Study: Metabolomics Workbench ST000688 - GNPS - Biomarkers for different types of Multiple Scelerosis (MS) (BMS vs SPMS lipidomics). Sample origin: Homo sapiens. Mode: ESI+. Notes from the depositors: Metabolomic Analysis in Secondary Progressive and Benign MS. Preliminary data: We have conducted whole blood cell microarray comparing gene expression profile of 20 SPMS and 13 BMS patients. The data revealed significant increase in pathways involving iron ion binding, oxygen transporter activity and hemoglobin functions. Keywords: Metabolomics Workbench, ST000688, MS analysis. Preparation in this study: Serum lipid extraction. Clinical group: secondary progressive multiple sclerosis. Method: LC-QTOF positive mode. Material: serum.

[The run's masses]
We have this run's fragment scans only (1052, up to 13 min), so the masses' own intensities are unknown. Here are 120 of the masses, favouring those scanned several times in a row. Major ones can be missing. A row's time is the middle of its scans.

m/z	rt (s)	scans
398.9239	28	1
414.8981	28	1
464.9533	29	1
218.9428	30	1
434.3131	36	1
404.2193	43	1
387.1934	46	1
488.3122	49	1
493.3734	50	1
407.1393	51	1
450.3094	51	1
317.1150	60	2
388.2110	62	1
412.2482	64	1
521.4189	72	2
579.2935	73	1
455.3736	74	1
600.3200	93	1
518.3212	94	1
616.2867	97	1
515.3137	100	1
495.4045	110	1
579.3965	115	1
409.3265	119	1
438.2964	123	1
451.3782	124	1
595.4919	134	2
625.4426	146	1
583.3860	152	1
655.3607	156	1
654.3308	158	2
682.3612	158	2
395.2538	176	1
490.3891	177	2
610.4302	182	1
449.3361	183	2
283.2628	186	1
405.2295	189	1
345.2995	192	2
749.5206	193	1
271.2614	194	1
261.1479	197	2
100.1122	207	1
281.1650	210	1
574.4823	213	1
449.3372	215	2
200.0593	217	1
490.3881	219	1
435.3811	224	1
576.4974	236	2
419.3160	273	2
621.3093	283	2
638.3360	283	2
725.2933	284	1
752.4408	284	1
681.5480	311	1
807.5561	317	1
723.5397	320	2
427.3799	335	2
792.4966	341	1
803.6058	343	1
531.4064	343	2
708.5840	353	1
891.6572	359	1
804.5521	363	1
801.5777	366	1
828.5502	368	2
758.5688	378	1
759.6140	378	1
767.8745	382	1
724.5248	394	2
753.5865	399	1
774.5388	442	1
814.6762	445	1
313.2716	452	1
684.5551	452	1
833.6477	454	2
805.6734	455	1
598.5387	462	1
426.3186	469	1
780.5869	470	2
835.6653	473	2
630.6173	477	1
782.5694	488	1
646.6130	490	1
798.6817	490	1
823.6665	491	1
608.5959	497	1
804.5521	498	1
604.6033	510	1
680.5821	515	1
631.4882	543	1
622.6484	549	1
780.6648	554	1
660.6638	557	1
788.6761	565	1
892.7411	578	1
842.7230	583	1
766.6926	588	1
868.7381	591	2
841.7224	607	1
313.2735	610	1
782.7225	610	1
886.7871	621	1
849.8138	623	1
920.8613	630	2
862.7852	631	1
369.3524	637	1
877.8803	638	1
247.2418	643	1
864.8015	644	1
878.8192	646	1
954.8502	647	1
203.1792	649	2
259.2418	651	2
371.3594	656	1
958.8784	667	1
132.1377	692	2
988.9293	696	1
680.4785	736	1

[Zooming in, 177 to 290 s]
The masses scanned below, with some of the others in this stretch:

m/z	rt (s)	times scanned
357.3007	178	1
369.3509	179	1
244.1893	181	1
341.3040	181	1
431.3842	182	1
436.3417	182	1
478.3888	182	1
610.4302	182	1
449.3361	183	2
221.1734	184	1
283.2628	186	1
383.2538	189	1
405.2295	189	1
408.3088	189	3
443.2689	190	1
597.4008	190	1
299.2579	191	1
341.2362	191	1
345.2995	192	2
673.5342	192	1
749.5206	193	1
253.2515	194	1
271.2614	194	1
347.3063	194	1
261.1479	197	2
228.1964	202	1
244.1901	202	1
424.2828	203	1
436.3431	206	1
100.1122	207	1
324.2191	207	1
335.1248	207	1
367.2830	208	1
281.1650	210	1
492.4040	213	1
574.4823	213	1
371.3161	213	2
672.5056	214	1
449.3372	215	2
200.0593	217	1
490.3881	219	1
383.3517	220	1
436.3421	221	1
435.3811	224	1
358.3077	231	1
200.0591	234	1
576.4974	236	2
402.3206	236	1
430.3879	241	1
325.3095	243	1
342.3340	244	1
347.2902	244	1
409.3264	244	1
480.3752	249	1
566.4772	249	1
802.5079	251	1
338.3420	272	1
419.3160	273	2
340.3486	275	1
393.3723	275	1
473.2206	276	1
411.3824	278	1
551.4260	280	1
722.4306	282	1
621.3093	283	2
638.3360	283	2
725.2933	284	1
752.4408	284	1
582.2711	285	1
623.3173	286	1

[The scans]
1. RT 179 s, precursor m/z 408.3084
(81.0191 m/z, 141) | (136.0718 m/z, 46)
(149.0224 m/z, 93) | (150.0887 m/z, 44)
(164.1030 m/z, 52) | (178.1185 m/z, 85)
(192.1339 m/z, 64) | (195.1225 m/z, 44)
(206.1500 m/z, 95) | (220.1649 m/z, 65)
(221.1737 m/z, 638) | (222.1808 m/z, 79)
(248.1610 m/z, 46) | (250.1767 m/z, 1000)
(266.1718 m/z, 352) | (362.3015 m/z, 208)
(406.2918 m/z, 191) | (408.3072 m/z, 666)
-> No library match. Candidate ion formulas, none certain: C22H43NNaO4+ 0.08. Precursor loses CH2O2 to 362.3015.

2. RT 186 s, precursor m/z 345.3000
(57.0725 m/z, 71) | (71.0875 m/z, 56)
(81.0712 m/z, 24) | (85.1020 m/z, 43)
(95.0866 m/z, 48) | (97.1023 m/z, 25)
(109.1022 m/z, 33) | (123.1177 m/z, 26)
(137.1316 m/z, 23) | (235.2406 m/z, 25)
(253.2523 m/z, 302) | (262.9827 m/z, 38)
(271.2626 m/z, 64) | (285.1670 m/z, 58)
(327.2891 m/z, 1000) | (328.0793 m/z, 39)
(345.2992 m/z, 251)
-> Ion formula C20H41O4+; adduct and structure open. Likely class: Glycerolipids.
Annotated peaks:
  85.1020 C6H13+
  95.0866 C7H11+
  253.2523 C17H33O+ loss of C3H8O3
  271.2626 C17H35O2+ loss of C3H6O2
  327.2891 C20H39O3+ loss of H2O
  345.2992 C20H41O4+ (precursor)

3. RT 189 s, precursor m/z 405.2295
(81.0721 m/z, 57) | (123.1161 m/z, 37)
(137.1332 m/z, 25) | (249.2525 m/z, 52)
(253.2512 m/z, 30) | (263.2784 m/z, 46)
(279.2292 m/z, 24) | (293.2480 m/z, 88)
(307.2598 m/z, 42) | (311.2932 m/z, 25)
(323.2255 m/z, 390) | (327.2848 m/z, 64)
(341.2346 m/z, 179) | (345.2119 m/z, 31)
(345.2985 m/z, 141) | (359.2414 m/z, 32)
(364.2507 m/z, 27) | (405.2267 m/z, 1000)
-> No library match. No confident formula. Low-mass fragments fit 137.1332 C10H17+.

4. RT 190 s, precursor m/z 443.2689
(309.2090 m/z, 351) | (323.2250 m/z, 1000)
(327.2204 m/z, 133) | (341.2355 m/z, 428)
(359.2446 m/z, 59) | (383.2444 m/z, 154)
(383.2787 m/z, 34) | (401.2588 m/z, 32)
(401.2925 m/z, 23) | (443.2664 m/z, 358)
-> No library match. Candidate ion formulas, none certain: C21H39N4O4S+ 0.09.

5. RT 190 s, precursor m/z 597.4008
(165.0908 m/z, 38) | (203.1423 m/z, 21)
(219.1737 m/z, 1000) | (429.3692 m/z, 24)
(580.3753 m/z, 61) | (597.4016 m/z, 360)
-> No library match. Candidate ion formulas, none certain: C34H53N4O5+ 0.36.

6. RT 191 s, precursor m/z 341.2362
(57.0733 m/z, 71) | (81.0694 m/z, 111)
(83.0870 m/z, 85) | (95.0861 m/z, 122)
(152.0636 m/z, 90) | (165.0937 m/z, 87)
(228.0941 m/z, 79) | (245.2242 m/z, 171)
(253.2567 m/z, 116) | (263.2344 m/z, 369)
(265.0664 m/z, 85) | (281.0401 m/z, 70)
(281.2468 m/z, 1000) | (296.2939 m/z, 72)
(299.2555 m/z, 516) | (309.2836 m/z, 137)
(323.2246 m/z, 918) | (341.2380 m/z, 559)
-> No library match. No confident formula. Precursor loses H2O to 323.2246. Low-mass fragments fit 95.0861 C7H11+, 81.0694 C6H9+.

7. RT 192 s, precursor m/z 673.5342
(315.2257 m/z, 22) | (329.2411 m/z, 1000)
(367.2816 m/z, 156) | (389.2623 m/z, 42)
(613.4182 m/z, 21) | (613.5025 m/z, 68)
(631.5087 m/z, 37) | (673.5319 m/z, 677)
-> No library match. Candidate ion formulas, none certain: C37H73N2O8+ 0.08.

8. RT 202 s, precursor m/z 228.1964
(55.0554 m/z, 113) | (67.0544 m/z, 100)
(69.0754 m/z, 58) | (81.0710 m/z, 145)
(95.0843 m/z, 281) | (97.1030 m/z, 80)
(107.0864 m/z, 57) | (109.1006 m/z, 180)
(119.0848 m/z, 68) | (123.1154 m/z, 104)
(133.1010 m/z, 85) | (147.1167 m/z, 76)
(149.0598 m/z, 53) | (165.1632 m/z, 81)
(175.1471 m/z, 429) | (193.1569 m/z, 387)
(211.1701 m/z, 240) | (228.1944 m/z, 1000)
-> Ion formula C13H26NO2+; adduct and structure open. Likely class: Fatty Acyls.
Annotated peaks:
  55.0554 C4H7+
  67.0544 C5H7+
  81.0710 C6H9+
  95.0843 C7H11+
  107.0864 C8H11+
  109.1006 C8H13+
  119.0848 C9H11+
  133.1010 C10H13+
  147.1167 C11H15+
  165.1632 C12H21+ loss of CH5NO2
  175.1471 C13H19+ loss of 2 H2O + NH3
  193.1569 C13H21O+ loss of H2O + NH3
  211.1701 C13H23O2+ loss of NH3
  228.1944 C13H26NO2+ (precursor)

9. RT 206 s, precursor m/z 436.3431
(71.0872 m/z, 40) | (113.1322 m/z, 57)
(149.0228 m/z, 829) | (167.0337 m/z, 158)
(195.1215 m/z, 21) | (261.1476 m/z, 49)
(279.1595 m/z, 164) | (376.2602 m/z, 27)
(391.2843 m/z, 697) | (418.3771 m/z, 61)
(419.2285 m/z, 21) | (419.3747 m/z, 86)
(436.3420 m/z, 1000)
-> Likely formula C26H42O4 ([M+NH4]+, ion C26H46NO4+).
Annotated peaks:
  113.1322 C8H17+
  149.0228 C8H5O3+
  167.0337 C8H7O4+
  279.1595 C16H23O4+
  391.2843 C24H39O4+ loss of C2H7N
  436.3420 C26H46NO4+ (precursor)

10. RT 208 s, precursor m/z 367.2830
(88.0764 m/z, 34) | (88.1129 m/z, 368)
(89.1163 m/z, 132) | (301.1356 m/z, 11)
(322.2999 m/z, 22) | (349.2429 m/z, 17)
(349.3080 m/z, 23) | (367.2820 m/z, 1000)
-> Tentative composition C20H40NaO4+. Another ion of the same compound would help confirm this.

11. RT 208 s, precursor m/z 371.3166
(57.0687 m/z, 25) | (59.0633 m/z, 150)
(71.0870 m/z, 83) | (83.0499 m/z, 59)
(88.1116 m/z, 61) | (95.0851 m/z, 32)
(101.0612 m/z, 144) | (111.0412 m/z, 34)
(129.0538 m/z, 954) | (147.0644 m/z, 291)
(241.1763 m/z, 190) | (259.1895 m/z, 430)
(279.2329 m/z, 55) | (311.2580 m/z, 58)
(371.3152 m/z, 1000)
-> Likely formula C22H42O4 ([M+H]+, ion C22H43O4+). Likely class: Fatty Acyls.
Annotated peaks:
  83.0499 C5H7O+
  129.0538 C6H9O3+
  147.0644 C6H11O4+
  259.1895 C14H27O4+
  311.2580 C19H35O3+ loss of C3H8O
  371.3152 C22H43O4+ (precursor)

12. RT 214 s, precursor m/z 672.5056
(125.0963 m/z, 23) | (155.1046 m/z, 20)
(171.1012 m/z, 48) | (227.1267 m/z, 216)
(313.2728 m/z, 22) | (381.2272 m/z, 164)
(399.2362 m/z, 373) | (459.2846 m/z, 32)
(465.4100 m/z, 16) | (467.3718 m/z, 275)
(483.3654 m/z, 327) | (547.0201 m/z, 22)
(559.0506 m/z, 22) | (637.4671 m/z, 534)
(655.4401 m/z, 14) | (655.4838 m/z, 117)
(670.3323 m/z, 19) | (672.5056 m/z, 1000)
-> Tentative composition C37H70NO9+.
Annotated peaks:
  125.0963 C8H13O+
  171.1012 C9H15O3+
  227.1267 C12H19O4+
  313.2728 C19H37O3+
  399.2362 C21H35O7+
  467.3718 C28H51O5+
  483.3654 C28H51O6+
  637.4671 C37H65O8+ loss of H2O + NH3
  672.5056 C37H70NO9+ (precursor)

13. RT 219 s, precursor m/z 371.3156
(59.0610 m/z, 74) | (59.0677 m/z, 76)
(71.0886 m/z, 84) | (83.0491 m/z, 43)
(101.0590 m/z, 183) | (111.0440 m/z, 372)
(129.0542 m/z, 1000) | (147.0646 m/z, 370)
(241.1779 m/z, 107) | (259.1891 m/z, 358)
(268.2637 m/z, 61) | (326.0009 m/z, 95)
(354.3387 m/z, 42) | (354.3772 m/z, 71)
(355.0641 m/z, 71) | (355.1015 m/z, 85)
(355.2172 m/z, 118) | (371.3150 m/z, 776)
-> Likely formula C22H42O4 ([M+H]+, ion C22H43O4+).
Annotated peaks:
  83.0491 C5H7O+
  101.0590 C5H9O2+
  111.0440 C6H7O2+
  129.0542 C6H9O3+
  147.0646 C6H11O4+
  241.1779 C14H25O3+
  259.1891 C14H27O4+
  371.3150 C22H43O4+ (precursor)

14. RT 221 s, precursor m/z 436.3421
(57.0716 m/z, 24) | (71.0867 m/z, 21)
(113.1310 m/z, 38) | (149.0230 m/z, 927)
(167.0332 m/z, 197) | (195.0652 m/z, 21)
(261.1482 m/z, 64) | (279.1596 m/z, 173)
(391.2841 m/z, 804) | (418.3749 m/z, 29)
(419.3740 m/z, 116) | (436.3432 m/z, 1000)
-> Likely formula C26H42O4 ([M+NH4]+, ion C26H46NO4+). Likely class: Benzene and substituted derivatives.
Annotated peaks:
  113.1310 C8H17+
  149.0230 C8H5O3+
  167.0332 C8H7O4+
  279.1596 C16H23O4+
  391.2841 C24H39O4+ loss of C2H7N
  436.3432 C26H46NO4+ (precursor)

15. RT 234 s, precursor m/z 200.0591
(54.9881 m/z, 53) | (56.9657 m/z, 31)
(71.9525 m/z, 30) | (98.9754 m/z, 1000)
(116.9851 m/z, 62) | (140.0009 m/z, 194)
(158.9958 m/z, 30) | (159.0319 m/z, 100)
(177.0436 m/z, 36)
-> Likely calcium adduct ion: CaC7H14NO3+.

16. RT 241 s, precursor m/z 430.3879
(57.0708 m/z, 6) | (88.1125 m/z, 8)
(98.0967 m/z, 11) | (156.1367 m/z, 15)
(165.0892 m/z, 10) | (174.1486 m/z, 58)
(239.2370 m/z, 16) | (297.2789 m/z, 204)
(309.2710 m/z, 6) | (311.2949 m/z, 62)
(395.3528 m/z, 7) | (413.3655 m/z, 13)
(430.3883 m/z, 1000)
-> Likely formula C25H51NO4 ([M+H]+, ion C25H52NO4+). Likely class: Fatty Acyls.
Annotated peaks:
  98.0967 C6H12N+
  174.1486 C9H20NO2+
  239.2370 C16H31O+
  297.2789 C19H37O2+
  311.2949 C20H39O2+
  430.3883 C25H52NO4+ (precursor)
Structure candidates for C25H51NO4 [M+H]+, most likely first:
  CCCCCCCCCCCCCCCC(=O)OC(C)CN(CC(C)O)CC(C)O (in silico): 17%
  not listed: 83%

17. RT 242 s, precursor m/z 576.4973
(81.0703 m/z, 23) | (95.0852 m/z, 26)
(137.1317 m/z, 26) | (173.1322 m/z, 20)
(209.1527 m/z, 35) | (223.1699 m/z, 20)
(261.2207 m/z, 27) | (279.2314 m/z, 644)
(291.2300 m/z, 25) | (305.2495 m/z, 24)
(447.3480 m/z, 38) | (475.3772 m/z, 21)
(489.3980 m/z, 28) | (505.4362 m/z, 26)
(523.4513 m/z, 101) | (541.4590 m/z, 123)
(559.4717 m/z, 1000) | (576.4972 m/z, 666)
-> Likely formula C36H62O4 ([M+NH4]+, ion C36H66NO4+). Likely class: Fatty Acyls.
Annotated peaks:
  279.2314 C18H31O2+
  523.4513 C36H59O2+ loss of 2 H2O + NH3
  541.4590 C36H61O3+ loss of H2O + NH3
  559.4717 C36H63O4+ loss of NH3
  576.4972 C36H66NO4+ (precursor)

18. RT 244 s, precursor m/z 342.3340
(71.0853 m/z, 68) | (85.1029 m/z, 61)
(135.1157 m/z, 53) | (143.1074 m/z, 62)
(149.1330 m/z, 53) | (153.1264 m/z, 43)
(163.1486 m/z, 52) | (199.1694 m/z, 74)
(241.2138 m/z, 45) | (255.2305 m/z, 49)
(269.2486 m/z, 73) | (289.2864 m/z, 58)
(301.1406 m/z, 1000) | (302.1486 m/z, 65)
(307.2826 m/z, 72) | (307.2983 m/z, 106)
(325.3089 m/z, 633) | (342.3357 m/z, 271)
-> Tentative composition C21H44NO2+.

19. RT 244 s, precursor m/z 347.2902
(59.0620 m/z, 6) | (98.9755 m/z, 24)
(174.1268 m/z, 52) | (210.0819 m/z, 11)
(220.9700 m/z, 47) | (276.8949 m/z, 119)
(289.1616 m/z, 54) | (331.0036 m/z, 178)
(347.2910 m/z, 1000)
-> Tentative composition C21H40NaO2+. Another ion of the same compound would help confirm this.

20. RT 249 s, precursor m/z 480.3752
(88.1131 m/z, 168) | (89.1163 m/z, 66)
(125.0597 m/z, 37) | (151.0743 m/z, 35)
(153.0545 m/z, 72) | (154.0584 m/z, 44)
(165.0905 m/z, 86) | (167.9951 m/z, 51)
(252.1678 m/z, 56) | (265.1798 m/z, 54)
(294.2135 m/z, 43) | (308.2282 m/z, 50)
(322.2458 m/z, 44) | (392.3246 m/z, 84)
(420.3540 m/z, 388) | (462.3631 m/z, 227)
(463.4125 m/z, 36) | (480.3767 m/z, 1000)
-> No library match. No confident formula. Precursor loses H2O to 462.3631, C2H4O2 to 420.3540. Low-mass fragments fit 88.1131 C5H14N+.

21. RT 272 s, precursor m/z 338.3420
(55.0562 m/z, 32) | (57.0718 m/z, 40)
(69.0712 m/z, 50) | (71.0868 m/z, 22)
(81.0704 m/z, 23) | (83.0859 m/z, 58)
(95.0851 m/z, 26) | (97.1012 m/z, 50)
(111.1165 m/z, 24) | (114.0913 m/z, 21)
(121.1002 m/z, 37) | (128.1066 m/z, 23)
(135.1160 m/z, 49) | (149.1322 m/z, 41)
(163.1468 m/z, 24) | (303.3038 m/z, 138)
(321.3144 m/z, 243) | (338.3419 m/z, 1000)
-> [M+H]+ of FA 22:1 amide, C22H43NO; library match, given at the level the spectrum supports.
Annotated peaks:
  81.0704 C6H9+
  83.0859 C6H11+
  95.0851 C7H11+
  97.1012 C7H13+
  111.1165 C8H15+
  114.0913 C6H12NO+
  121.1002 C9H13+
  128.1066 C7H14NO+
  135.1160 C10H15+
  149.1322 C11H17+
  163.1468 C12H19+
  303.3038 C22H39+ loss of H2O + NH3
  321.3144 C22H41O+ loss of NH3
  338.3419 C22H44NO+ (precursor)

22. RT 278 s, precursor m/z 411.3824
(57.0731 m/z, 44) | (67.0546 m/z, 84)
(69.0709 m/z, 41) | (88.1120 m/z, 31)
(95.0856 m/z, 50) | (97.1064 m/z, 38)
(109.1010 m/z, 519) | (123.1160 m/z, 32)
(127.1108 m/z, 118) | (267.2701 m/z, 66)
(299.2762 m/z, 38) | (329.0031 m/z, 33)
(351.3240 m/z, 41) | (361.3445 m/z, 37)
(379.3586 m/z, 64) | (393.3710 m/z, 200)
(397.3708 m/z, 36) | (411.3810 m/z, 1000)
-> Ion formula C26H51O3+; adduct and structure open.
Annotated peaks:
  67.0546 C5H7+
  69.0709 C5H9+
  95.0856 C7H11+
  109.1010 C8H13+
  123.1160 C9H15+
  127.1108 C8H15O+
  351.3240 C23H43O2+ loss of C3H8O
  361.3445 C25H45O+
  379.3586 C25H47O2+ loss of CH4O
  393.3710 C26H49O2+ loss of H2O
  411.3810 C26H51O3+ (precursor)

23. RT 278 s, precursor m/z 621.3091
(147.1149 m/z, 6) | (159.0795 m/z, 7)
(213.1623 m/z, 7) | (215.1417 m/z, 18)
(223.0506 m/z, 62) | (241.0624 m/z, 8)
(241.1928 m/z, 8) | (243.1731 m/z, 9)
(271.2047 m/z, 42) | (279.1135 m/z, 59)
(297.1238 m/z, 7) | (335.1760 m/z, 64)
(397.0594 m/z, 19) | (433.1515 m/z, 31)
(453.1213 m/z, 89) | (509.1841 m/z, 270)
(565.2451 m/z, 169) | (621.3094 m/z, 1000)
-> Likely formula C33H50O7P2 ([M+H]+, ion C33H51O7P2+). Likely class: Benzene and substituted derivatives.
Annotated peaks:
  215.1417 C15H19O+
  271.2047 C19H27O+
  397.0594 C17H19O7P2+
  433.1515 C19H31O7P2+
  453.1213 C21H27O7P2+
  509.1841 C25H35O7P2+
  565.2451 C29H43O7P2+ loss of C4H8
  621.3094 C33H51O7P2+ (precursor)

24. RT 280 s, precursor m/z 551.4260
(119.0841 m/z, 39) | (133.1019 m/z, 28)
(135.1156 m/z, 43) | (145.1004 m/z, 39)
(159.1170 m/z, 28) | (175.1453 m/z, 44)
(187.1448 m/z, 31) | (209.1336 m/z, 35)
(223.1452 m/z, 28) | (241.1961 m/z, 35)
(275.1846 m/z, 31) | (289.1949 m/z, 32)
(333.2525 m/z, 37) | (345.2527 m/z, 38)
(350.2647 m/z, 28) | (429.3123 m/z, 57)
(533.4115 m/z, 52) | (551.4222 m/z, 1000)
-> Tentative composition C40H55O+.

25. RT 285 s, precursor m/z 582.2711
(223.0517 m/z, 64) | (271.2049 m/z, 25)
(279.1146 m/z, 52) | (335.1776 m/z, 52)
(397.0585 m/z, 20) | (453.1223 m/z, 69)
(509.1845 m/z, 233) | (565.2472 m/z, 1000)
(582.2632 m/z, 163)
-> Tentative composition C29H46NO7P2+.
Annotated peaks:
  223.0517 C11H12O3P+
  453.1223 C21H27O7P2+
  509.1845 C25H35O7P2+ loss of C4H11N
  565.2472 C29H43O7P2+ loss of NH3

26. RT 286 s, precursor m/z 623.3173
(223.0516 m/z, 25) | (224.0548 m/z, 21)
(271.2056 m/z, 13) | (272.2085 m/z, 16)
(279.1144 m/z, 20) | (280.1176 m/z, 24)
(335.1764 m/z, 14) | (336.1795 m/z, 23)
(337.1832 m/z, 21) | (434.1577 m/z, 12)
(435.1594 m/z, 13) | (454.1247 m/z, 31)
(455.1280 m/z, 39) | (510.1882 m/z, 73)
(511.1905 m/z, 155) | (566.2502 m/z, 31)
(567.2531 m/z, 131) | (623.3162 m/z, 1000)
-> Tentative composition C33H51O7P2+. The selected precursor is its M+2 isotope peak.

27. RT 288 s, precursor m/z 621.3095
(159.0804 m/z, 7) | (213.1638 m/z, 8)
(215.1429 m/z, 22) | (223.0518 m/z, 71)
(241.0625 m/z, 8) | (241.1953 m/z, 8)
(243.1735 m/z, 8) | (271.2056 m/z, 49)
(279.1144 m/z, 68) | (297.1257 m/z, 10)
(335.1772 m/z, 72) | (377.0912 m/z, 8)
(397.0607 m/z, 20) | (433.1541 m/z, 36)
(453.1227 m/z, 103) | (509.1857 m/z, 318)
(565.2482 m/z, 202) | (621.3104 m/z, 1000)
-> Likely formula C33H50O7P2 ([M+H]+, ion C33H51O7P2+). Likely class: Benzene and substituted derivatives.
Annotated peaks:
  215.1429 C15H19O+
  223.0518 C11H12O3P+
  271.2056 C19H27O+
  397.0607 C17H19O7P2+
  433.1541 C19H31O7P2+
  453.1227 C21H27O7P2+
  509.1857 C25H35O7P2+
  565.2482 C29H43O7P2+ loss of C4H8

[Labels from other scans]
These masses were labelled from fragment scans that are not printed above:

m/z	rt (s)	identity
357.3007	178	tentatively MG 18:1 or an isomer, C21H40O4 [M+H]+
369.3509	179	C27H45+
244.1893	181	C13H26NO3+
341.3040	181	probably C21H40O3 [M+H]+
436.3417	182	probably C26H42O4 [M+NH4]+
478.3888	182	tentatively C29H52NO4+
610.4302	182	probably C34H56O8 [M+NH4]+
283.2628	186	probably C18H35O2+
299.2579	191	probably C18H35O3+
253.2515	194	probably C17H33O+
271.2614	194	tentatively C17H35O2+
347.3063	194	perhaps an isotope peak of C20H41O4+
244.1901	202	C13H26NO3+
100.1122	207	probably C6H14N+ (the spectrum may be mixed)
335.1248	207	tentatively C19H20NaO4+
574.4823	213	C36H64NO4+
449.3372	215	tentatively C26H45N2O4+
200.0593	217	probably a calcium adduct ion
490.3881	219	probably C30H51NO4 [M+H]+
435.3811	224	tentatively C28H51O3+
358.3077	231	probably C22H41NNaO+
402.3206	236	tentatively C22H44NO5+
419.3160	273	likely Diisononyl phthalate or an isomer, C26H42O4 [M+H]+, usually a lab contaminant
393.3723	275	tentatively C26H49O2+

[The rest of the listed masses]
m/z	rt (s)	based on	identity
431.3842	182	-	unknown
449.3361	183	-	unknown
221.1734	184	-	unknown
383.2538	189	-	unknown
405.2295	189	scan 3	unknown
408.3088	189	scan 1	unknown
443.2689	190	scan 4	unknown
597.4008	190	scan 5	unknown
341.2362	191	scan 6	unknown
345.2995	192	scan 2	C20H41O4+
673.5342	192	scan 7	unknown
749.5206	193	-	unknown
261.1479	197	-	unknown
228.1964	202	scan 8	C13H26NO2+
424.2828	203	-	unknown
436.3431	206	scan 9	probably C26H42O4 [M+NH4]+
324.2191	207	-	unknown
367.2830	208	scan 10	tentatively C20H40NaO4+
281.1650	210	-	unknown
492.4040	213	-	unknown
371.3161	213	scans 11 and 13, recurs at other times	probably C22H42O4 [M+H]+ (perhaps background, or a peak's tail)
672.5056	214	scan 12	tentatively C37H70NO9+
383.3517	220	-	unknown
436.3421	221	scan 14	probably C26H42O4 [M+NH4]+
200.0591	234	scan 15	probably a calcium adduct ion
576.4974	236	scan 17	probably C36H62O4 [M+NH4]+
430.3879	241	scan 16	probably C25H51NO4 [M+H]+
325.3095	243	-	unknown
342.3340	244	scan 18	tentatively C21H44NO2+
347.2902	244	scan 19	tentatively C21H40NaO2+
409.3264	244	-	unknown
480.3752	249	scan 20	unknown
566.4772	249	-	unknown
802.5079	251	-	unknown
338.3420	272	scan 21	putatively FA 22:1 amide, C22H43NO [M+H]+, usually a lab contaminant
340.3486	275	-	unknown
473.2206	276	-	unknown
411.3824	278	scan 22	C26H51O3+
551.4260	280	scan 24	tentatively C40H55O+
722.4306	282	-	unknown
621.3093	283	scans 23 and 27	probably C33H50O7P2 [M+H]+
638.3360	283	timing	probably [M+NH4]+ of the molecule that gives 621.3093 (C33H50O7P2)
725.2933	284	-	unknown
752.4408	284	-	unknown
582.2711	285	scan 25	tentatively C29H46NO7P2+
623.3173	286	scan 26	perhaps an isotope peak of C33H51O7P2+

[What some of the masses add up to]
- At 283 s, 2 masses probably come from one molecule, C33H50O7P2: 621.3093 [M+H]+ and 638.3360 [M+NH4]+.